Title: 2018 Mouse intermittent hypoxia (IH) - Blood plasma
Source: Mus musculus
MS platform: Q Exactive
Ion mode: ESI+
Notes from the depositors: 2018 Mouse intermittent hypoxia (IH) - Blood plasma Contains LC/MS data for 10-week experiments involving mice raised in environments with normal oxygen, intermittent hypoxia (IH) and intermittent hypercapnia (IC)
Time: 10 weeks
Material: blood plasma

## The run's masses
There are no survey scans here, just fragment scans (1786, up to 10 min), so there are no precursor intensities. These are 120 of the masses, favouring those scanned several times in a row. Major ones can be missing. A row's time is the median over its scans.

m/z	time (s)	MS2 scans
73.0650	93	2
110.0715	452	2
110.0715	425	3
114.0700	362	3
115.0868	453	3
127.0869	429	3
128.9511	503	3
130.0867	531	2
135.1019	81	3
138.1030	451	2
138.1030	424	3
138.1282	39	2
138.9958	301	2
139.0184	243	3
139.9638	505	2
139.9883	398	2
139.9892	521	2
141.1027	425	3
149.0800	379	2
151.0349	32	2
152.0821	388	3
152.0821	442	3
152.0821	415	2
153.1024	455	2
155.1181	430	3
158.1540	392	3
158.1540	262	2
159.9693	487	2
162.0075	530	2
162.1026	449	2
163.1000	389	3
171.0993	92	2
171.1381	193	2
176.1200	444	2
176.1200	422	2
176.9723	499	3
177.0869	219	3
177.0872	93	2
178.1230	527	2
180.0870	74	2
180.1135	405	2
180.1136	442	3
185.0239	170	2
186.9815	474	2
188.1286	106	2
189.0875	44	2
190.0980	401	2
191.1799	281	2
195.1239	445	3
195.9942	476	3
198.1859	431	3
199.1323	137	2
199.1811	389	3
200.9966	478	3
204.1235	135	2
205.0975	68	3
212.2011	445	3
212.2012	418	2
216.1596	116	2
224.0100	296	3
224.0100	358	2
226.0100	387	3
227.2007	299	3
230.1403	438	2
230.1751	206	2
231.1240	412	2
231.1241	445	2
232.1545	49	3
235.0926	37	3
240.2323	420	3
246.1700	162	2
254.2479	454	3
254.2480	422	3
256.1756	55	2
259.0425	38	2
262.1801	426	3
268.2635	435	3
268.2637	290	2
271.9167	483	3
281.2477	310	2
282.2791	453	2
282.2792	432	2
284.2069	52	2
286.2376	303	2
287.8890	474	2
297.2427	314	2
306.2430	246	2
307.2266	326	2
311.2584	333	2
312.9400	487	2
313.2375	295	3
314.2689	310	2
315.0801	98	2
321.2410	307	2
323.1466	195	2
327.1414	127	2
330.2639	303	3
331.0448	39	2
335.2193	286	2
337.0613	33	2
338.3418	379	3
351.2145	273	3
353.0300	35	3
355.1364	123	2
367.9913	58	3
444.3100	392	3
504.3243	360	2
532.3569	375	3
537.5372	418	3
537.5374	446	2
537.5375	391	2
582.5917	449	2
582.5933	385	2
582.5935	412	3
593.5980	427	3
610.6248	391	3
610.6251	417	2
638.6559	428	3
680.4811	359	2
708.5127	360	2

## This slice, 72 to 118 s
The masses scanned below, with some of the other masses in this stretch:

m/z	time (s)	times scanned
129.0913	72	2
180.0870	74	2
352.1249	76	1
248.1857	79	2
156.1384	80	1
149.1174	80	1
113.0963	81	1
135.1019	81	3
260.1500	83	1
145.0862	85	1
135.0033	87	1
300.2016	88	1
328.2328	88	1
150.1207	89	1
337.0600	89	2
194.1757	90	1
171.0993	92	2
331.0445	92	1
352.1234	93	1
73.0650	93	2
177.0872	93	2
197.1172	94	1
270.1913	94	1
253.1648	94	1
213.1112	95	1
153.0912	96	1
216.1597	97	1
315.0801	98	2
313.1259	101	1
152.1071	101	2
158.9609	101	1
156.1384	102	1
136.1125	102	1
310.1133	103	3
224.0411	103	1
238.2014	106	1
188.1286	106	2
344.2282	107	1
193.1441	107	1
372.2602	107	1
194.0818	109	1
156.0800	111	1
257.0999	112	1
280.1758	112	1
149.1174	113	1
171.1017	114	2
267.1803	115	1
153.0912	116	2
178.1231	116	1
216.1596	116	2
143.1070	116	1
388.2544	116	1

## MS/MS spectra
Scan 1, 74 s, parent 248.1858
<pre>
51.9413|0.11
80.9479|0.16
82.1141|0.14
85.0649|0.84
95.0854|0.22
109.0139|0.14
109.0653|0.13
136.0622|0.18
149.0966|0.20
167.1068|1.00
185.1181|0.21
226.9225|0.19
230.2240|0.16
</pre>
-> Composition C12H26NO4+; not identified further.
Assigned peaks:
- m/z 185.1181 C10H17O3+
- m/z 167.1068 C10H15O2+
- m/z 149.0966 C10H13O+
- m/z 109.0653 C7H9O+
- m/z 95.0854 C7H11+
- m/z 85.0649 C5H9O+
Ranked candidates for C12H22O4 [M+NH4]+:
- 0.11 10-ethoxy-10-oxodecanoic acid, CCOC(=O)CCCCCCCCC(=O)O
- 0.89 other

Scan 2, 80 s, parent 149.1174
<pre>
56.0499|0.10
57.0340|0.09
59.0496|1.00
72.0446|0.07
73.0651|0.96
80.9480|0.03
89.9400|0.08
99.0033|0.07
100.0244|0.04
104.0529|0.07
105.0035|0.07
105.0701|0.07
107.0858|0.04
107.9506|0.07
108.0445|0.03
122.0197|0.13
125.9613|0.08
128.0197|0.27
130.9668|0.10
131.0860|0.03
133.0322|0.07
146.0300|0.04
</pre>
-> Likely formula C7H16O3 ([M+H]+, ion C7H17O3+).
Assigned peaks:
- m/z 73.0651 C4H9O+ (loss of C3H8O2)
- m/z 59.0496 C3H7O+ (loss of C4H10O2)
- m/z 57.0340 C3H5O+

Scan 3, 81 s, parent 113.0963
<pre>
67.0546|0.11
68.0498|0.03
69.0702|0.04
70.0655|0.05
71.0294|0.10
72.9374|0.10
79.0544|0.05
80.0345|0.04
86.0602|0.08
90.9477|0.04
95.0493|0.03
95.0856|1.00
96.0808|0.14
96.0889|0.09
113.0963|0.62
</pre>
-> Likely formula C7H12O ([M+H]+, ion C7H13O+). Class: Organooxygen compounds.
Assigned peaks:
- m/z 113.0963 C7H13O+ (precursor)
- m/z 95.0856 C7H11+ (loss of H2O)
- m/z 79.0544 C6H7+
- m/z 69.0702 C5H9+ (loss of C2H4O)
- m/z 67.0546 C5H7+ (loss of C2H6O)
Ranked candidates for C7H12O [M+H]+:
- 0.39 2-methylcyclohexanone, CC1CCCCC1=O
- 0.15 5-Methyl-5-hexen-2-one, C=C(C)CCC(C)=O
- 0.10 5-Hepten-2-one, CC=CCCC(C)=O
- 0.05 Cycloheptanone, O=C1CCCCCC1
- 0.05 3-methylcyclohexanone, CC1CCCC(=O)C1
- 0.26 other

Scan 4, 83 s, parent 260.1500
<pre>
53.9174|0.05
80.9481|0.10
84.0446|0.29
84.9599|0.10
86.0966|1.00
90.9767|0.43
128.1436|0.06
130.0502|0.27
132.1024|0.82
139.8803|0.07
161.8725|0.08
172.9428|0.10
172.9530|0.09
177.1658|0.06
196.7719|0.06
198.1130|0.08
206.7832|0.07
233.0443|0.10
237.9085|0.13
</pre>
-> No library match. No formula scored well. Low-mass fragments fit 132.1024 C6H14NO2+, 130.0502 C5H8NO3+, 128.1436 C8H18N+, 86.0966 C5H12N+, 84.0446 C4H6NO+. Often a marker: 86.0966 (leucine or isoleucine immonium), 84.0446 (glutamate or glutamine fragment); isomers are possible.

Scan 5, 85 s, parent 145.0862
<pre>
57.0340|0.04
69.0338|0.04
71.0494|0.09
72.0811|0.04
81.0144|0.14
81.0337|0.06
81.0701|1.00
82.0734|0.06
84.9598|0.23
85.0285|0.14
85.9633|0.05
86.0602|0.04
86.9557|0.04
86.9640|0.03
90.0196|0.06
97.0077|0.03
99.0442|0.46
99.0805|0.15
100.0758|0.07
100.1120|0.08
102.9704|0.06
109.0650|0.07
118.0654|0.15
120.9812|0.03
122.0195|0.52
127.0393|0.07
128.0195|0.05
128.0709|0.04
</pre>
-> Likely formula C7H12O3 ([M+H]+, ion C7H13O3+).
Assigned peaks:
- m/z 109.0650 C7H9O+ (loss of 2 H2O)
- m/z 99.0805 C6H11O+ (loss of CH2O2)
- m/z 99.0442 C5H7O2+ (loss of C2H6O)
- m/z 85.0285 C4H5O2+ (loss of C3H8O)
- m/z 81.0701 C6H9+ (loss of CH2O2 + H2O)
- m/z 81.0337 C5H5O+
- m/z 71.0494 C4H7O+ (loss of C3H6O2)
- m/z 69.0338 C4H5O+ (loss of C3H8O2)

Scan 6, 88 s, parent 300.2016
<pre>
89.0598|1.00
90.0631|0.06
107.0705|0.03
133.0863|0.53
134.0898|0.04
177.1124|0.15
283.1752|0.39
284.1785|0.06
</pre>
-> Best structure, with high confidence: Hexaethylene glycol, OCCOCCOCCOCCOCCOCCO (C12H26O7, [M+NH4]+).
Assigned peaks:
- m/z 283.1752 C12H27O7+ (loss of NH3)
- m/z 133.0863 C6H13O3+ (piece *CCOCCOCCO)
- m/z 89.0598 C4H9O2+ (piece *CCOCCO)
Ranked candidates for C12H26O7 [M+NH4]+:
- 0.94 Hexaethylene glycol, OCCOCCOCCOCCOCCOCCO
- 0.06 other

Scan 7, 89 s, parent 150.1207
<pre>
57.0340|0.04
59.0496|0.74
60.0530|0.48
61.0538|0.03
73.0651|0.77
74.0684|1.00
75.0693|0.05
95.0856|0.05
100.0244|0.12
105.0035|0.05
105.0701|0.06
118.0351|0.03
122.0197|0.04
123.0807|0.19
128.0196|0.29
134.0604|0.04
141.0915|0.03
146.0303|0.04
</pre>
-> Composition C7H17O3+; not identified further. What was isolated is the M+1 isotope of that ion.

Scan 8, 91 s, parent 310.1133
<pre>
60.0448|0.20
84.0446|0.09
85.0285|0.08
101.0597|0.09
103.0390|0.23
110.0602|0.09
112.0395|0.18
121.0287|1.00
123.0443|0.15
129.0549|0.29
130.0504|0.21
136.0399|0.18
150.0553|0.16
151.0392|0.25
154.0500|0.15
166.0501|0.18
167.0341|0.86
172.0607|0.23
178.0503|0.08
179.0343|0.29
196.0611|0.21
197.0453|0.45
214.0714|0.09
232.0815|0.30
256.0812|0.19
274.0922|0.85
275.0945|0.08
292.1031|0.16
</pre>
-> Putatively N-acetylneuraminate (C11H19NO9, [M+H]+): CC(O)=NC1C(O)CC(O)(C(=O)O)OC1C(O)C(O)CO Could also be Aceneuramic acid (CC(=O)NC(C(O)CC(=O)C(=O)O)C(O)C(O)C(O)CO).
Assigned peaks:
- m/z 292.1031 C11H18NO8+ (loss of H2O)
- m/z 274.0922 C11H16NO7+ (loss of 2 H2O)
- m/z 256.0812 C11H14NO6+ (loss of 3 H2O)
- m/z 232.0815 C9H14NO6+ (loss of C2H6O3)
- m/z 214.0714 C9H12NO5+
- m/z 197.0453 C9H9O5+
- m/z 196.0611 C9H10NO4+
- m/z 179.0343 C9H7O4+
- m/z 178.0503 C9H8NO3+
- m/z 172.0607 C7H10NO4+
- m/z 167.0341 C8H7O4+
- m/z 166.0501 C8H8NO3+
- m/z 154.0500 C7H8NO3+
- m/z 151.0392 C8H7O3+
- m/z 150.0553 C8H8NO2+
- m/z 136.0399 C7H6NO2+
- m/z 130.0504 C5H8NO3+
- m/z 123.0443 C7H7O2+
- m/z 121.0287 C7H5O2+
- m/z 112.0395 C5H6NO2+
- m/z 110.0602 C6H8NO+
- m/z 103.0390 C4H7O3+
- m/z 85.0285 C4H5O2+
- m/z 84.0446 C4H6NO+
- m/z 60.0448 C2H6NO+

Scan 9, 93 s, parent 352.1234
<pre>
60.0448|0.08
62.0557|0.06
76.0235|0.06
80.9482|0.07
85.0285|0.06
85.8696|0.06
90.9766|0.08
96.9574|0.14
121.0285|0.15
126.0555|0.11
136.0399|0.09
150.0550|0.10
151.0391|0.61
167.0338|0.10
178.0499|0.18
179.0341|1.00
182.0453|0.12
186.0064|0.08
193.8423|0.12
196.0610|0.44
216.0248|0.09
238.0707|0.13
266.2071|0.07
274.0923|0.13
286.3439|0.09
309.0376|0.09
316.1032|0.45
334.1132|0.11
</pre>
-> Composition C13H22NO10+; not identified further. Class: Organooxygen compounds.
Assigned peaks:
- m/z 334.1132 C13H20NO9+ (loss of H2O)
- m/z 316.1032 C13H18NO8+ (loss of 2 H2O)
- m/z 274.0923 C11H16NO7+ (loss of C2H6O3)
- m/z 238.0707 C11H12NO5+
- m/z 182.0453 C8H8NO4+
- m/z 179.0341 C9H7O4+
- m/z 178.0499 C9H8NO3+
- m/z 167.0338 C8H7O4+
- m/z 151.0391 C8H7O3+
- m/z 150.0550 C8H8NO2+
- m/z 136.0399 C7H6NO2+
- m/z 126.0555 C6H8NO2+
- m/z 121.0285 C7H5O2+
- m/z 85.0285 C4H5O2+
- m/z 60.0448 C2H6NO+

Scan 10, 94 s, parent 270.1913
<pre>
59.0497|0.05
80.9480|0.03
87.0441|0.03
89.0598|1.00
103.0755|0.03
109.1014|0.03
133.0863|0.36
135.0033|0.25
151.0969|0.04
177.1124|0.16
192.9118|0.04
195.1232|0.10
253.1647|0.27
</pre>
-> Likely formula C11H24O6 ([M+NH4]+, ion C11H28NO6+).
Assigned peaks:
- m/z 253.1647 C11H25O6+ (loss of NH3)
- m/z 195.1232 C8H19O5+ (loss of C3H9NO)
- m/z 177.1124 C8H17O4+
- m/z 151.0969 C6H15O4+
- m/z 133.0863 C6H13O3+
- m/z 89.0598 C4H9O2+
- m/z 59.0497 C3H7O+
Ranked candidates for C11H24O6 [M+NH4]+:
- 0.10 CC(CO)OCCOCCOCCOCCO (in silico)
- 0.10 CC(O)COCCOCCOCCOCCO
- 0.07 2,5,8,11,14-Pentaoxahexadecan-16-ol, COCCOCCOCCOCCOCCO
- 0.73 other

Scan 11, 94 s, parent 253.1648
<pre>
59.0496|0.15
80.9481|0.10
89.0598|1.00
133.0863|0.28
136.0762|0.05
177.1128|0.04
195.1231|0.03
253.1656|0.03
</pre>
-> Elutes with scan 10, and the two masses fit one molecule, C11H24O6, as [M+NH4]+ there and [M+H]+ here. That would make the ion C11H25O6+.
Assigned peaks:
- m/z 253.1656 C11H25O6+ (precursor)
- m/z 177.1128 C8H17O4+ (loss of C3H8O2)
- m/z 133.0863 C6H13O3+
- m/z 89.0598 C4H9O2+
- m/z 59.0496 C3H7O+
Ranked candidates for C11H24O6 [M+H]+:
- 0.11 CC(CO)OCCOCCOCCOCCO (in silico)
- 0.89 other

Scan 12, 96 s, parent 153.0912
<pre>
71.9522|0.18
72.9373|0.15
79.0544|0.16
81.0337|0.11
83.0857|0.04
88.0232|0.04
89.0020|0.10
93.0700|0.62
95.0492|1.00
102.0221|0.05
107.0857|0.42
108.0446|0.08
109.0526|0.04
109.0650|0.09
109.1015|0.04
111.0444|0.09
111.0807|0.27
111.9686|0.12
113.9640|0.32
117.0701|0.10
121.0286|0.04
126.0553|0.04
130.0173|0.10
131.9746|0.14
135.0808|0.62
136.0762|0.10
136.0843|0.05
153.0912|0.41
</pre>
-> Composition C9H13O2+; not identified further.
Assigned peaks:
- m/z 153.0912 C9H13O2+ (precursor)
- m/z 135.0808 C9H11O+ (loss of H2O)
- m/z 117.0701 C9H9+ (loss of 2 H2O)
- m/z 111.0807 C7H11O+ (loss of C2H2O)
- m/z 111.0444 C6H7O2+ (loss of C3H6)
- m/z 109.0650 C7H9O+ (loss of C2H4O)
- m/z 107.0857 C8H11+ (loss of CH2O2)
- m/z 95.0492 C6H7O+ (loss of C3H6O)
- m/z 93.0700 C7H9+ (loss of C2H4O2)
- m/z 83.0857 C6H11+ (loss of C3H2O2)
- m/z 81.0337 C5H5O+ (loss of C4H8O)
- m/z 79.0544 C6H7+ (loss of C3H6O2)

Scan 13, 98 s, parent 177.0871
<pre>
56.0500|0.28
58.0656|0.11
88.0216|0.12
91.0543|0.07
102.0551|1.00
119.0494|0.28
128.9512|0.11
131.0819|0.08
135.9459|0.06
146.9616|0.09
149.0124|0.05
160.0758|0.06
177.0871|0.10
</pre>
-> Likely formula C6H12N2O4 ([M+H]+, ion C6H13N2O4+).
Assigned peaks:
- m/z 177.0871 C6H13N2O4+ (precursor)
- m/z 131.0819 C5H11N2O2+ (loss of CH2O2)
- m/z 102.0551 C4H8NO2+ (loss of C2H5NO2)
- m/z 58.0656 C3H8N+
- m/z 56.0500 C3H6N+
Ranked candidates for C6H12N2O4 [M+H]+:
- 0.45 Ethylenediaminediacetic acid, O=C(O)CNCCNCC(=O)O
- 0.25 2-amino-3-(carboxymethylamino)butanoic acid, CC(NCC(=O)O)C(N)C(=O)O
- 0.06 2-amino-4-(2-aminoacetyl)oxybutanoic acid, NCC(=O)OCCC(N)C(=O)O
- 0.24 other

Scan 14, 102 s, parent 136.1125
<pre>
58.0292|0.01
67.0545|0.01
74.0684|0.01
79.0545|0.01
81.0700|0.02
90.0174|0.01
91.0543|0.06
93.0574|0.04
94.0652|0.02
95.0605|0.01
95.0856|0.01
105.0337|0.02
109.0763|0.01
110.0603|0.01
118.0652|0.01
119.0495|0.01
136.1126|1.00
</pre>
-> Composition C9H14N+; not identified further.
Assigned peaks:
- m/z 136.1126 C9H14N+ (precursor)
- m/z 95.0856 C7H11+ (loss of C2H3N)
- m/z 94.0652 C6H8N+ (loss of C3H6)
- m/z 93.0574 C6H7N+•
- m/z 91.0543 C7H7+ (loss of C2H7N)
- m/z 81.0700 C6H9+ (loss of C3H5N)
- m/z 79.0545 C6H7+ (loss of C3H7N)
- m/z 67.0545 C5H7+ (loss of C4H7N)

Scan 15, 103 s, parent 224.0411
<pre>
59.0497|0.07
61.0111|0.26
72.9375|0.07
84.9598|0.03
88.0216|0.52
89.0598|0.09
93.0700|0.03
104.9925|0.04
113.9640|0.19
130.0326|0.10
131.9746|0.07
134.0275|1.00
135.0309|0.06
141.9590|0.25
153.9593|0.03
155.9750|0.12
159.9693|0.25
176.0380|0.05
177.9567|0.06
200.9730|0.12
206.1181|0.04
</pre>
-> Likely formula C7H13NO3S2 ([M+H]+, ion C7H14NO3S2+).
Assigned peaks:
- m/z 176.0380 C6H10NO3S+ (loss of CH4S)
- m/z 134.0275 C4H8NO2S+ (loss of C3H6OS)
- m/z 131.9746 C3H2NO3S+
- m/z 130.0326 C5H8NOS+ (loss of C2H6O2S)
- m/z 113.9640 C3NO2S+
- m/z 89.0598 C4H9O2+
- m/z 88.0216 C3H6NS+
- m/z 61.0111 C2H5S+
- m/z 59.0497 C3H7O+
Ranked candidates for C7H13NO3S2 [M+H]+:
- 0.41 2-acetamido-3-(methylsulfanylmethylsulfanyl)propanoic acid, CSCSCC(NC(C)=O)C(=O)O
- 0.04 2-acetamido-4-(methyldisulfanyl)butanoic acid, CSSCCC(NC(C)=O)C(=O)O
- 0.55 other

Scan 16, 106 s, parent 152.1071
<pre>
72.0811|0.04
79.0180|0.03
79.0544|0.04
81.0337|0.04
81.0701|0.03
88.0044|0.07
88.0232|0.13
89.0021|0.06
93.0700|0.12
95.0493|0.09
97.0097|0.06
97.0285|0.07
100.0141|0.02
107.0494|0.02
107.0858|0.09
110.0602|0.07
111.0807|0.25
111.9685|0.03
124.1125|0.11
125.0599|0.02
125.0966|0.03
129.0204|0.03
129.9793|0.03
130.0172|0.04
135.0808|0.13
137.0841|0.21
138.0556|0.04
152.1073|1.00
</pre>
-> Composition C9H14NO+; not identified further.
Assigned peaks:
- m/z 152.1073 C9H14NO+ (precursor)
- m/z 137.0841 C8H11NO+•
- m/z 135.0808 C9H11O+ (loss of NH3)
- m/z 125.0966 C8H13O+ (loss of HCN)
- m/z 124.1125 C8H14N+ (loss of CO)
- m/z 111.0807 C7H11O+ (loss of C2H3N)
- m/z 110.0602 C6H8NO+ (loss of C3H6)
- m/z 107.0858 C8H11+ (loss of CH3NO)
- m/z 107.0494 C7H7O+ (loss of C2H7N)
- m/z 95.0493 C6H7O+ (loss of C3H7N)
- m/z 93.0700 C7H9+ (loss of C2H5NO)
- m/z 81.0701 C6H9+ (loss of C3H5NO)
- m/z 81.0337 C5H5O+ (loss of C4H9N)
- m/z 79.0544 C6H7+ (loss of C3H7NO)
- m/z 79.0180 C5H3O+ (loss of C4H11N)
- m/z 72.0811 C4H10N+ (loss of C5H4O)

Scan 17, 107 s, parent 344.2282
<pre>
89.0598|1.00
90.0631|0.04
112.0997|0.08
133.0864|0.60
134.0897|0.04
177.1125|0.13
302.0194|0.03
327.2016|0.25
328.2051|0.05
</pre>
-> Best structure, with high confidence: heptaethylene glycol, OCCOCCOCCOCCOCCOCCOCCO (C14H30O8, [M+NH4]+).
Assigned peaks:
- m/z 327.2016 C14H31O8+ (loss of NH3)
- m/z 177.1125 C8H17O4+ (piece *CCOCCOCCOCCO)
- m/z 133.0864 C6H13O3+ (piece *CCOCCOCCO)
- m/z 89.0598 C4H9O2+ (piece *CCOCCO)
Ranked candidates for C14H30O8 [M+NH4]+:
- 0.96 heptaethylene glycol, OCCOCCOCCOCCOCCOCCOCCO
- 0.04 other

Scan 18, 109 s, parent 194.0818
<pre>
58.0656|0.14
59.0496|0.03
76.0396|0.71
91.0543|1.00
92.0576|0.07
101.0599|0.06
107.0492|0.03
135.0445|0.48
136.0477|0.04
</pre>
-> Best structure, with high confidence: Phenylacetylglycine, O=C(O)CNC(=O)Cc1ccccc1 (C10H11NO3, [M+H]+).
Assigned peaks:
- m/z 135.0445 C8H7O2+ (loss of C2H5NO)
- m/z 101.0599 C5H9O2+ (loss of C5H3NO)
- m/z 91.0543 C7H7+ benzyl/tropylium
- m/z 76.0396 C2H6NO2+
- m/z 58.0656 C3H8N+
Ranked candidates for C10H11NO3 [M+H]+:
- 0.92 Phenylacetylglycine, O=C(O)CNC(=O)Cc1ccccc1
- 0.08 other

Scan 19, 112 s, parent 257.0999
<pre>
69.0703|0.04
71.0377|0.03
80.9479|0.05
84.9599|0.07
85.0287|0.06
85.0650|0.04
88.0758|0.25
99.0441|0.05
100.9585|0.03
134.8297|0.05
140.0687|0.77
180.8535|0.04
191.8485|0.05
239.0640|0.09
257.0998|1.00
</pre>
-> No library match. No formula scored well. Low-mass fragments fit 99.0441 C5H7O2+, 88.0758 C4H10NO+, 85.0650 C5H9O+, 85.0287 C4H5O2+.

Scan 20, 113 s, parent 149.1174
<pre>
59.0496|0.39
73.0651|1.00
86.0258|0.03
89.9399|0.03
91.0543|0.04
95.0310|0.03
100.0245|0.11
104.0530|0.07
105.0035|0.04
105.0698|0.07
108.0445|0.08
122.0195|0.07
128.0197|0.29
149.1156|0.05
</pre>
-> Likely formula C7H16O3 ([M+H]+, ion C7H17O3+).
Assigned peaks:
- m/z 73.0651 C4H9O+ (loss of C3H8O2)
- m/z 59.0496 C3H7O+ (loss of C4H10O2)

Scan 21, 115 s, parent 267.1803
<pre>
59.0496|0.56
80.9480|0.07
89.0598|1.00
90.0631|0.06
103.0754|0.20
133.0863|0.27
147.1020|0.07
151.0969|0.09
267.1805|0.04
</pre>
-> Likely formula C12H26O6 ([M+H]+, ion C12H27O6+).
Assigned peaks:
- m/z 267.1805 C12H27O6+ (precursor)
- m/z 151.0969 C6H15O4+
- m/z 147.1020 C7H15O3+
- m/z 133.0863 C6H13O3+
- m/z 103.0754 C5H11O2+
- m/z 89.0598 C4H9O2+
- m/z 59.0496 C3H7O+
Ranked candidates for C12H26O6 [M+H]+:
- 0.08 CC(O)COCCOCCOCCOCC(C)O
- 0.05 CC(CO)OCCOCCOCCOC(C)CO
- 0.05 OCCCOCCOCCOCCOCCCO
- 0.04 CC(CO)OCC(C)OCCOCCOCCO (in silico)
- 0.03 CC(O)COC(C)COCCOCCOCCO (in silico)
- 0.75 other

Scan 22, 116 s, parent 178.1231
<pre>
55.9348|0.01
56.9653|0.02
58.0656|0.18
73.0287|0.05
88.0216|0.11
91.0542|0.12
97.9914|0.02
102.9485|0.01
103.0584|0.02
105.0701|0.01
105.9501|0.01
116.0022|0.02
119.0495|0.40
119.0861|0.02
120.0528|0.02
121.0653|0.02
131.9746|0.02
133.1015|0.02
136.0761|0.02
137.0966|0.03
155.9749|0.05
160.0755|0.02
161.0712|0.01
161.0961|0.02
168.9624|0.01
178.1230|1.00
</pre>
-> Composition C11H16NO+; not identified further.
Assigned peaks:
- m/z 178.1230 C11H16NO+ (precursor)
- m/z 161.0961 C11H13O+ (loss of NH3)
- m/z 137.0966 C9H13O+ (loss of C2H3N)
- m/z 136.0761 C8H10NO+ (loss of C3H6)
- m/z 121.0653 C8H9O+ (loss of C3H7N)
- m/z 119.0861 C9H11+ (loss of C2H5NO)
- m/z 119.0495 C8H7O+ (loss of C3H9N)
- m/z 91.0542 C7H7+ (loss of C4H9NO)
- m/z 58.0656 C3H8N+
Ranked candidates for C11H16NO [M]+:
- 0.19 (2-formylphenyl)methyl-trimethylazanium, C[N+](C)(C)Cc1ccccc1C=O
- 0.09 [(E)-2-(4-hydroxyphenyl)ethenyl]-trimethylazanium, C[N+](C)(C)C=Cc1ccc(O)cc1
- 0.05 (3-formylphenyl)methyl-trimethylazanium, C[N+](C)(C)Cc1cccc(C=O)c1
- 0.04 trimethyl(phenacyl)azanium, C[N+](C)(C)CC(=O)c1ccccc1
- 0.63 other

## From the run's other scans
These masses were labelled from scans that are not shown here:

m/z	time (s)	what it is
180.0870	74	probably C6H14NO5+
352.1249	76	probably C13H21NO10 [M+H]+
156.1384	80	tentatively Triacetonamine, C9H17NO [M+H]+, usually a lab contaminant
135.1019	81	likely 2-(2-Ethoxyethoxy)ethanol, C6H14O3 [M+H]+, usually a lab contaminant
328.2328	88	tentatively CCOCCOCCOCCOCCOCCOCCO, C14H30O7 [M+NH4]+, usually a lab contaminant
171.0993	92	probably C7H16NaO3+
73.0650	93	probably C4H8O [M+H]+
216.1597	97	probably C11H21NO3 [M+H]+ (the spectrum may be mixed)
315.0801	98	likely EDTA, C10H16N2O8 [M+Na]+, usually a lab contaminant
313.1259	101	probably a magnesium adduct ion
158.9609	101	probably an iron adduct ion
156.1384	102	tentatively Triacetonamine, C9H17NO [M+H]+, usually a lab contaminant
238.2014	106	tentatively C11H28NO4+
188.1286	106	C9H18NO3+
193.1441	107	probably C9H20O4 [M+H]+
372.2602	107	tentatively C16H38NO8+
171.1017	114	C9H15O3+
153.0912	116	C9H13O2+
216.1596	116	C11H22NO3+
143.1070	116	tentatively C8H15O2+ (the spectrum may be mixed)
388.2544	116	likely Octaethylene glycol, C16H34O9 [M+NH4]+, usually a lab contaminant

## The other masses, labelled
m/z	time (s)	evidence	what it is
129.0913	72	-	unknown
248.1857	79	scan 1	C12H26NO4+
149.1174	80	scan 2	probably C7H16O3 [M+H]+
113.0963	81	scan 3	probably C7H12O [M+H]+
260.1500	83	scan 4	unknown
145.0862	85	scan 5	probably C7H12O3 [M+H]+
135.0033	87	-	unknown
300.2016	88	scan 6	Hexaethylene glycol, C12H26O7 [M+NH4]+, usually a lab contaminant
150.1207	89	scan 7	perhaps an isotope peak of C7H17O3+
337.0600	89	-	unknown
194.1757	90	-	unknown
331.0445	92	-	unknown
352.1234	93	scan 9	C13H22NO10+
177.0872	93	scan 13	probably C6H12N2O4 [M+H]+
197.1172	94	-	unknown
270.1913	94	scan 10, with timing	probably [M+NH4]+ of the molecule that gives 253.1648 (C11H24O6)
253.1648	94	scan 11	probably C11H24O6 [M+H]+
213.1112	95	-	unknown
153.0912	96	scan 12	C9H13O2+
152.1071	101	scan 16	C9H14NO+
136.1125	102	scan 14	C9H14N+
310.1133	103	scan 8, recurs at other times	putatively N-acetylneuraminate or an isomer, C11H19NO9 [M+H]+ (perhaps background, or a peak's tail)
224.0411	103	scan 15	probably C7H13NO3S2 [M+H]+
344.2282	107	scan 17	heptaethylene glycol, C14H30O8 [M+NH4]+, usually a lab contaminant
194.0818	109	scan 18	Phenylacetylglycine, C10H11NO3 [M+H]+
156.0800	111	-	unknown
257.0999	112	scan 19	unknown
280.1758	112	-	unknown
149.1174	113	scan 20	probably C7H16O3 [M+H]+
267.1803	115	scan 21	probably C12H26O6 [M+H]+
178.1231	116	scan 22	C11H16NO+

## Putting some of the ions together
- At 94 s, 2 masses probably come from one molecule, C11H24O6: 253.1648 [M+H]+ and 270.1913 [M+NH4]+.